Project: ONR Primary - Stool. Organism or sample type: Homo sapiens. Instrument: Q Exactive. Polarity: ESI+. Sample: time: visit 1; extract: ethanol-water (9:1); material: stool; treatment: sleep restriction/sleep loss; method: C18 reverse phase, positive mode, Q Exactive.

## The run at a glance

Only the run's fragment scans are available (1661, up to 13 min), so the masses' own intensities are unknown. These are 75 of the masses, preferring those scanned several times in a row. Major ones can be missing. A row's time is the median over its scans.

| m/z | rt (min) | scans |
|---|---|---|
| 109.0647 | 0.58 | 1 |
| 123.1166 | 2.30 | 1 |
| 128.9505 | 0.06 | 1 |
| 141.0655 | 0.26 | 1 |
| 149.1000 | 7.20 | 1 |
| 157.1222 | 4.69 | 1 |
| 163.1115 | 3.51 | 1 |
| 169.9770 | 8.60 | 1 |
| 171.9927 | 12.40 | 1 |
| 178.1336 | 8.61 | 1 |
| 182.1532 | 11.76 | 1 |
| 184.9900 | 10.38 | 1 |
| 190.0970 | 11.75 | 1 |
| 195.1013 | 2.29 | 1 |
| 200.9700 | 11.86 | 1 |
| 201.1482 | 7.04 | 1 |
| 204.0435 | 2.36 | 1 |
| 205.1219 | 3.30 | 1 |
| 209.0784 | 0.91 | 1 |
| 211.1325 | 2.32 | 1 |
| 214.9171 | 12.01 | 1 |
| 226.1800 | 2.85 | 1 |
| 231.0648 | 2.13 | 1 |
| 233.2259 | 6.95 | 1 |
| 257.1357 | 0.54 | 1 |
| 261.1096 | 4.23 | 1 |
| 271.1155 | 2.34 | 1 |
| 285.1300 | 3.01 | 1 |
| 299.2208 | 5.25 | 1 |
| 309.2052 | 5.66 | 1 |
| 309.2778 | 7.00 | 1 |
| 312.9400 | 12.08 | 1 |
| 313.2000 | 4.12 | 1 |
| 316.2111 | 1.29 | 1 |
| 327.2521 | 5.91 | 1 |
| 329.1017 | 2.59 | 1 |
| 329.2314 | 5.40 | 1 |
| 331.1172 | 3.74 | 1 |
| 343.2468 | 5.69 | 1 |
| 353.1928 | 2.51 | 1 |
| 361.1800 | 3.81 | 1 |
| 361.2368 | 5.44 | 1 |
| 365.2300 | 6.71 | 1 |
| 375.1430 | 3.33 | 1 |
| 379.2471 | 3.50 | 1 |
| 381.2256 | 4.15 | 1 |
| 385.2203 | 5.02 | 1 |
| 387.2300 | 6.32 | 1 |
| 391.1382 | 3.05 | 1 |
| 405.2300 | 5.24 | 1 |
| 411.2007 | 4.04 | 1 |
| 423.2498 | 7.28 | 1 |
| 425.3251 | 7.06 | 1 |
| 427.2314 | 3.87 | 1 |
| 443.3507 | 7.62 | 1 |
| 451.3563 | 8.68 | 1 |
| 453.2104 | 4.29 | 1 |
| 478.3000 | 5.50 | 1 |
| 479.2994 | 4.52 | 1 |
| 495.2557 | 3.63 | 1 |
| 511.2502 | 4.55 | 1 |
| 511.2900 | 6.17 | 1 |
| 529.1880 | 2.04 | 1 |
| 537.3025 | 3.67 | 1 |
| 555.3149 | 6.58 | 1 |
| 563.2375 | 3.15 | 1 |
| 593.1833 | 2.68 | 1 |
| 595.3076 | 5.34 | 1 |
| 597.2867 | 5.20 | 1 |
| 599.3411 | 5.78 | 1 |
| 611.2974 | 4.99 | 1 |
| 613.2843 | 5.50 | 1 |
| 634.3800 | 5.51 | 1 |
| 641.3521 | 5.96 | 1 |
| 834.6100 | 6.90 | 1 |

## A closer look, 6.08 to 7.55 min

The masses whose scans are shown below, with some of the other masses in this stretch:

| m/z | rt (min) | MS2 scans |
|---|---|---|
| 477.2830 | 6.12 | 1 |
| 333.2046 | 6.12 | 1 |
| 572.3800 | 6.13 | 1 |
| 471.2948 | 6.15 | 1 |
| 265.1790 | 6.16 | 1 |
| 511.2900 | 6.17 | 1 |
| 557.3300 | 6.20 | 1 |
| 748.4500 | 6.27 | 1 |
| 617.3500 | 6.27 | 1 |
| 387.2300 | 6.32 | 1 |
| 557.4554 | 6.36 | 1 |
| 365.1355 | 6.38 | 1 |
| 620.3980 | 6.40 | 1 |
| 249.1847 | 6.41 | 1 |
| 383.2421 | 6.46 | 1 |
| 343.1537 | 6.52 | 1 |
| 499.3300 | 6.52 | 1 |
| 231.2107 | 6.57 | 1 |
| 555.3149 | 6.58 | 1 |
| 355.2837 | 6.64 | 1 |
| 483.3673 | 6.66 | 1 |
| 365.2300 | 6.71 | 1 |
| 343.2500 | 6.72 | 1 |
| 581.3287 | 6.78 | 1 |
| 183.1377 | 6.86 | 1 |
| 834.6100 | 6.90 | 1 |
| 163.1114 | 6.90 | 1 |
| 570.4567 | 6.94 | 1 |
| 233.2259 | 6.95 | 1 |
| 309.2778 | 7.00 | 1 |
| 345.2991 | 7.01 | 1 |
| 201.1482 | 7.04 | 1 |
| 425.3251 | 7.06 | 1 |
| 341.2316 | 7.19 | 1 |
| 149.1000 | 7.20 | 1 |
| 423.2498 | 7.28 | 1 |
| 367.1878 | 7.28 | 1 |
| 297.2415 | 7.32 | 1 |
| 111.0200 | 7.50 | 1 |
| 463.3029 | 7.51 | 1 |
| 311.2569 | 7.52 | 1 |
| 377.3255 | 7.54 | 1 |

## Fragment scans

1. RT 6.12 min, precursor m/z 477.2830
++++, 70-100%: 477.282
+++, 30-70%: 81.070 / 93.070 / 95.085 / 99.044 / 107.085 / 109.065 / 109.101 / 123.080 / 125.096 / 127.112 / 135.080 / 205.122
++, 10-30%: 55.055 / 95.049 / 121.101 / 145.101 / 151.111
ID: By mass alone: 151.111 C10H15O+, 145.101 C11H13+, 127.112 C8H15O+, 109.101 C8H13+, 109.065 C7H9O+, 107.085 C8H11+, 99.044 C5H7O2+, 95.085 C7H11+, 95.049 C6H7O+, 93.070 C7H9+, 81.070 C6H9+, 55.055 C4H7+. Tentative formulas, best first: C27H41O7+ 0.49. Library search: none.

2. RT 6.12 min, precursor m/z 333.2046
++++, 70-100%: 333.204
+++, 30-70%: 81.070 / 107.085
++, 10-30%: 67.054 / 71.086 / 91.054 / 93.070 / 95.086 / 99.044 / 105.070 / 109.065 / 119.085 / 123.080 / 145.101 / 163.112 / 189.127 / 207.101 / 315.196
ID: Tentative composition C18H30NaO4+.
Fragment ions: 333.204 precursor; 207.101 C12H15O3+; 189.127 C13H17O+; 163.112 C11H15O+; 145.101 C11H13+; 119.085 C9H11+; 109.065 C7H9O+; 107.085 C8H11+; 105.070 C8H9+; 99.044 C5H7O2+; 95.086 C7H11+; 93.070 C7H9+; 91.054 C7H7+; 81.070 C6H9+; 71.086 C5H11+; 67.054 C5H7+

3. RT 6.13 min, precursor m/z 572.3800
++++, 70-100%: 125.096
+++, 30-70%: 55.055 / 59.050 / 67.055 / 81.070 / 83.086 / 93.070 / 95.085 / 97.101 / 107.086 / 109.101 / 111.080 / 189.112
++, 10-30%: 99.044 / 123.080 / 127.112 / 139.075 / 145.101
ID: Tentative composition C30H54NO9+. This spectrum alone may not be enough to confirm it.
Fragment ions: 189.112 C9H17O4+; 145.101 C11H13+; 139.075 C8H11O2+; 127.112 C8H15O+; 111.080 C7H11O+; 109.101 C8H13+; 107.086 C8H11+; 99.044 C5H7O2+; 97.101 C7H13+; 95.085 C7H11+; 93.070 C7H9+; 83.086 C6H11+; 81.070 C6H9+; 67.055 C5H7+; 59.050 C3H7O+; 55.055 C4H7+

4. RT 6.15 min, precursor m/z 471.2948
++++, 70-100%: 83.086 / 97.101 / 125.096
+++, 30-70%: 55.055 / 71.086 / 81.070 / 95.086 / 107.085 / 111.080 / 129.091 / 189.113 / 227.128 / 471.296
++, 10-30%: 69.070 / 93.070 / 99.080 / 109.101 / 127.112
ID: Tentative formulas, best first: C25H43O8+ 0.78. If C25H43O8+: fragment formulas: 227.128 C12H19O4+, 189.113 C9H17O4+, 129.091 C7H13O2+, 127.112 C8H15O+, 111.080 C7H11O+, 109.101 C8H13+, 107.085 C8H11+, 99.080 C6H11O+, 97.101 C7H13+, 95.086 C7H11+, 93.070 C7H9+, 83.086 C6H11+, 81.070 C6H9+, 71.086 C5H11+, 69.070 C5H9+, 55.055 C4H7+. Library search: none. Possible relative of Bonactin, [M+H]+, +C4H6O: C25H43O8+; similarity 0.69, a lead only.

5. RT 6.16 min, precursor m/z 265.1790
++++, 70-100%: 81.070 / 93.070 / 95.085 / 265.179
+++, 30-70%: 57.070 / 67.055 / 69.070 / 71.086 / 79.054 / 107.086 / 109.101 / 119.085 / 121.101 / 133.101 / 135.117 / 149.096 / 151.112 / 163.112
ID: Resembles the [M+H]+ spectrum of FA 18:3;O (m/z 295.2268); the precursor differs by -C2H6. Formula C16H24O3, [M+H]+. The link is tentative.
Fragment ions: 265.179 precursor; 163.112 C11H15O+; 151.112 C10H15O+; 149.096 C10H13O+; 135.117 C10H15+; 119.085 C9H11+; 109.101 C8H13+; 107.086 C8H11+; 95.085 C7H11+; 93.070 C7H9+; 81.070 C6H9+; 79.054 C6H7+; 71.086 C5H11+; 69.070 C5H9+; 67.055 C5H7+; 57.070 C4H9+

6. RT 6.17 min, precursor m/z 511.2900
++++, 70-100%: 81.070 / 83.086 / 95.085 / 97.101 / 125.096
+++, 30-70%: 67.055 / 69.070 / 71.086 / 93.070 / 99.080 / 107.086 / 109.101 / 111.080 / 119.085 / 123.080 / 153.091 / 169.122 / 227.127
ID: Tentative formulas, best first: C27H43O9+ 0.57. If C27H43O9+: fragment formulas: 227.127 C12H19O4+, 169.122 C10H17O2+, 153.091 C9H13O2+, 119.085 C9H11+, 111.080 C7H11O+, 109.101 C8H13+, 107.086 C8H11+, 99.080 C6H11O+, 97.101 C7H13+, 95.085 C7H11+, 93.070 C7H9+, 83.086 C6H11+, 81.070 C6H9+, 71.086 C5H11+, 69.070 C5H9+, 67.055 C5H7+. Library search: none.

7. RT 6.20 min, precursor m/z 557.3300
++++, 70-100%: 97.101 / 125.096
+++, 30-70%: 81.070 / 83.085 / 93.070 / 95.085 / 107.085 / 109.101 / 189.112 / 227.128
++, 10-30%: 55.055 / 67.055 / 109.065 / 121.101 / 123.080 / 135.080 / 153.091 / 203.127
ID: By mass alone: 153.091 C9H13O2+, 109.101 C8H13+, 109.065 C7H9O+, 107.085 C8H11+, 97.101 C7H13+, 95.085 C7H11+, 93.070 C7H9+, 83.085 C6H11+, 81.070 C6H9+, 67.055 C5H7+. Tentative formulas, best first: C29H49O10+ 0.37. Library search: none.

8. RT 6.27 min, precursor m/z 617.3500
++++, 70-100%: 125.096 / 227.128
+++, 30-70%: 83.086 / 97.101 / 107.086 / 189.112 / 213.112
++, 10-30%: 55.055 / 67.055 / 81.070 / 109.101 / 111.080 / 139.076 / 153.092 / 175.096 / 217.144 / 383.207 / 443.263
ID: By mass alone: 111.080 C7H11O+, 109.101 C8H13+, 107.086 C8H11+, 97.101 C7H13+, 83.086 C6H11+, 81.070 C6H9+, 67.055 C5H7+, 55.055 C4H7+. Formula: undetermined. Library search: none.

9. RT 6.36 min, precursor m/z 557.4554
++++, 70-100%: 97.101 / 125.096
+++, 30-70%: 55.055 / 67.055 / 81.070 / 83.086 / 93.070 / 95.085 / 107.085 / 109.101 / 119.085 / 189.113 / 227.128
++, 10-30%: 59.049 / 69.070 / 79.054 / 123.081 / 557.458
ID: Tentative composition C36H61O4+.
Fragment ions: 557.458 precursor; 227.128 C12H19O4+; 189.113 C9H17O4+; 119.085 C9H11+; 109.101 C8H13+; 107.085 C8H11+; 97.101 C7H13+; 95.085 C7H11+; 93.070 C7H9+; 83.086 C6H11+; 81.070 C6H9+; 79.054 C6H7+; 69.070 C5H9+; 67.055 C5H7+; 59.049 C3H7O+; 55.055 C4H7+

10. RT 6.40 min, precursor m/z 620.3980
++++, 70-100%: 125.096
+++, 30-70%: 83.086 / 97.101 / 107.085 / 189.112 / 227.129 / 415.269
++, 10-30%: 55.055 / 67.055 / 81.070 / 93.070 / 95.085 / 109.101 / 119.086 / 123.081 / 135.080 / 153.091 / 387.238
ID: Ion C31H58NO11+, likely [M+NH4]+ of C31H54O11; structure open. This scan alone may not settle the call.
Fragment ions: 415.269 C22H39O7+; 387.238 C20H35O7+; 227.129 C12H19O4+; 189.112 C9H17O4+; 153.091 C9H13O2+; 119.086 C9H11+; 109.101 C8H13+; 107.085 C8H11+; 97.101 C7H13+; 95.085 C7H11+; 93.070 C7H9+; 83.086 C6H11+; 81.070 C6H9+; 67.055 C5H7+; 55.055 C4H7+

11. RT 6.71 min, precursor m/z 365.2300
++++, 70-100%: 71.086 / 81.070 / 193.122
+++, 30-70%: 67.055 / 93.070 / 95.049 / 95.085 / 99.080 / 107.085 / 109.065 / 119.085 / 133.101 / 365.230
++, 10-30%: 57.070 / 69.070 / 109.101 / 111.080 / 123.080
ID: Tentative composition C19H34NaO5+. Another ion of the same compound would help confirm this.
Fragment ions: 365.230 precursor; 193.122 C12H17O2+; 119.085 C9H11+; 111.080 C7H11O+; 109.101 C8H13+; 109.065 C7H9O+; 107.085 C8H11+; 99.080 C6H11O+; 95.085 C7H11+; 95.049 C6H7O+; 93.070 C7H9+; 81.070 C6H9+; 71.086 C5H11+; 69.070 C5H9+; 67.055 C5H7+; 57.070 C4H9+

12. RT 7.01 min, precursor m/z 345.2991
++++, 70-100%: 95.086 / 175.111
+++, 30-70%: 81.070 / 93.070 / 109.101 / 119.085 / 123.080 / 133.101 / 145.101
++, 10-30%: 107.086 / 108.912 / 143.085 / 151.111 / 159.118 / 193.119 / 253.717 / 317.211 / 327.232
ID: Tentative composition C20H41O4+.
Fragment ions: 151.111 C10H15O+; 145.101 C11H13+; 119.085 C9H11+; 109.101 C8H13+; 107.086 C8H11+; 95.086 C7H11+; 93.070 C7H9+; 81.070 C6H9+

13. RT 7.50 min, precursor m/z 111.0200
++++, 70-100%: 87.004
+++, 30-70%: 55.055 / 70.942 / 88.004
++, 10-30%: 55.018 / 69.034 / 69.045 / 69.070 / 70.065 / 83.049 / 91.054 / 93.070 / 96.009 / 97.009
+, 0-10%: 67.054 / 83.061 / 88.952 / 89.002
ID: By mass alone: 55.018 C3H3O+. Formula: undetermined. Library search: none.

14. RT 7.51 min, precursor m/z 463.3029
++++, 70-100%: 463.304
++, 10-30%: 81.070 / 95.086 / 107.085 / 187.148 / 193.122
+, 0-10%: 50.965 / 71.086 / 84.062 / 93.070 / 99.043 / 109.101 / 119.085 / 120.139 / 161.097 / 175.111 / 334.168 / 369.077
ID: By mass alone: 119.085 C9H11+, 109.101 C8H13+, 107.085 C8H11+, 95.086 C7H11+, 93.070 C7H9+, 81.070 C6H9+, 71.086 C5H11+. Formula: undetermined. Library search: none.

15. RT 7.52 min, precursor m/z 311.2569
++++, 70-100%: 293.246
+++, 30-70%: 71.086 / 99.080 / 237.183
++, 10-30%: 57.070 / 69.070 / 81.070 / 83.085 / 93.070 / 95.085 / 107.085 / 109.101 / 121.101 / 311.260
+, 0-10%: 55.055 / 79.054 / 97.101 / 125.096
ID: Tentative composition C19H35O3+. Another ion of the same compound would help confirm this.
Fragment ions: 311.260 precursor; 109.101 C8H13+; 107.085 C8H11+; 99.080 C6H11O+; 97.101 C7H13+; 95.085 C7H11+; 93.070 C7H9+; 83.085 C6H11+; 81.070 C6H9+; 79.054 C6H7+; 71.086 C5H11+; 69.070 C5H9+; 57.070 C4H9+; 55.055 C4H7+

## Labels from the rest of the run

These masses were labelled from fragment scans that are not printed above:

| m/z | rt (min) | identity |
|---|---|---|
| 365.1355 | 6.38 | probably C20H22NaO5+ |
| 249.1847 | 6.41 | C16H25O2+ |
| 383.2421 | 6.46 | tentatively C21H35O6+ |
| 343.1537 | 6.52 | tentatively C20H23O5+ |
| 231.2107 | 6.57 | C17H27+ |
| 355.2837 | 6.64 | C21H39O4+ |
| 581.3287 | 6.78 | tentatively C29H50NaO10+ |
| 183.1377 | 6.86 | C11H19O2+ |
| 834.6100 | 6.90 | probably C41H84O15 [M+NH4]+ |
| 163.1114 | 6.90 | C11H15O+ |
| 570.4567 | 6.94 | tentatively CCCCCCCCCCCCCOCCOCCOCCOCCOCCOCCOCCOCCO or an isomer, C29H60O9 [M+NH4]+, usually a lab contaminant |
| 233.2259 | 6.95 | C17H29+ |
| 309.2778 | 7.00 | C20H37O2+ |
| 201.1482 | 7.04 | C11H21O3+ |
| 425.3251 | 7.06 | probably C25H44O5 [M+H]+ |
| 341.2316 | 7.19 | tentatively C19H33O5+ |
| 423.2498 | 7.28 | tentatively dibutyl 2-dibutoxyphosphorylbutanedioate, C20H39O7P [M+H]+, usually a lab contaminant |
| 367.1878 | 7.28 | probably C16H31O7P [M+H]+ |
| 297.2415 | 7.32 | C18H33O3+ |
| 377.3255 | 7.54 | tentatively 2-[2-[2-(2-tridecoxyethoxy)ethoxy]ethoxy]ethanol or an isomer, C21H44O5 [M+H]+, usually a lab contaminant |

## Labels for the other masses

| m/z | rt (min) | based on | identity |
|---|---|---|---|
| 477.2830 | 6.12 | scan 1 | unlabelled |
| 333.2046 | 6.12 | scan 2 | tentatively C18H30NaO4+ |
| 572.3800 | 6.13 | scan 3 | tentatively C30H54NO9+ |
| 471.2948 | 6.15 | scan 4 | unlabelled |
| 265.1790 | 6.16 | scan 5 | probably C16H24O3 [M+H]+ |
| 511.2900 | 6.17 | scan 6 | unlabelled |
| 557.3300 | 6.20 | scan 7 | unlabelled |
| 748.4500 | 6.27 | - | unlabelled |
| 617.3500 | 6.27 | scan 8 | unlabelled |
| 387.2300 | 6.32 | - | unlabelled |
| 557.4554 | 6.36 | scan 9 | tentatively C36H61O4+ |
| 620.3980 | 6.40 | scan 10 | probably C31H54O11 [M+NH4]+ |
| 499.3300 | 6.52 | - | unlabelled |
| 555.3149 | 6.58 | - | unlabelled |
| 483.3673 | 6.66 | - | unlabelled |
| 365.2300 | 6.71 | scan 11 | tentatively C19H34NaO5+ |
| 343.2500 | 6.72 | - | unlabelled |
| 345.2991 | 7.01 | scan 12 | tentatively C20H41O4+ |
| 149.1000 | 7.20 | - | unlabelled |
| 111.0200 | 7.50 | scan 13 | unlabelled |
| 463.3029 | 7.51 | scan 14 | unlabelled |
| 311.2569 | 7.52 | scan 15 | tentatively C19H35O3+ |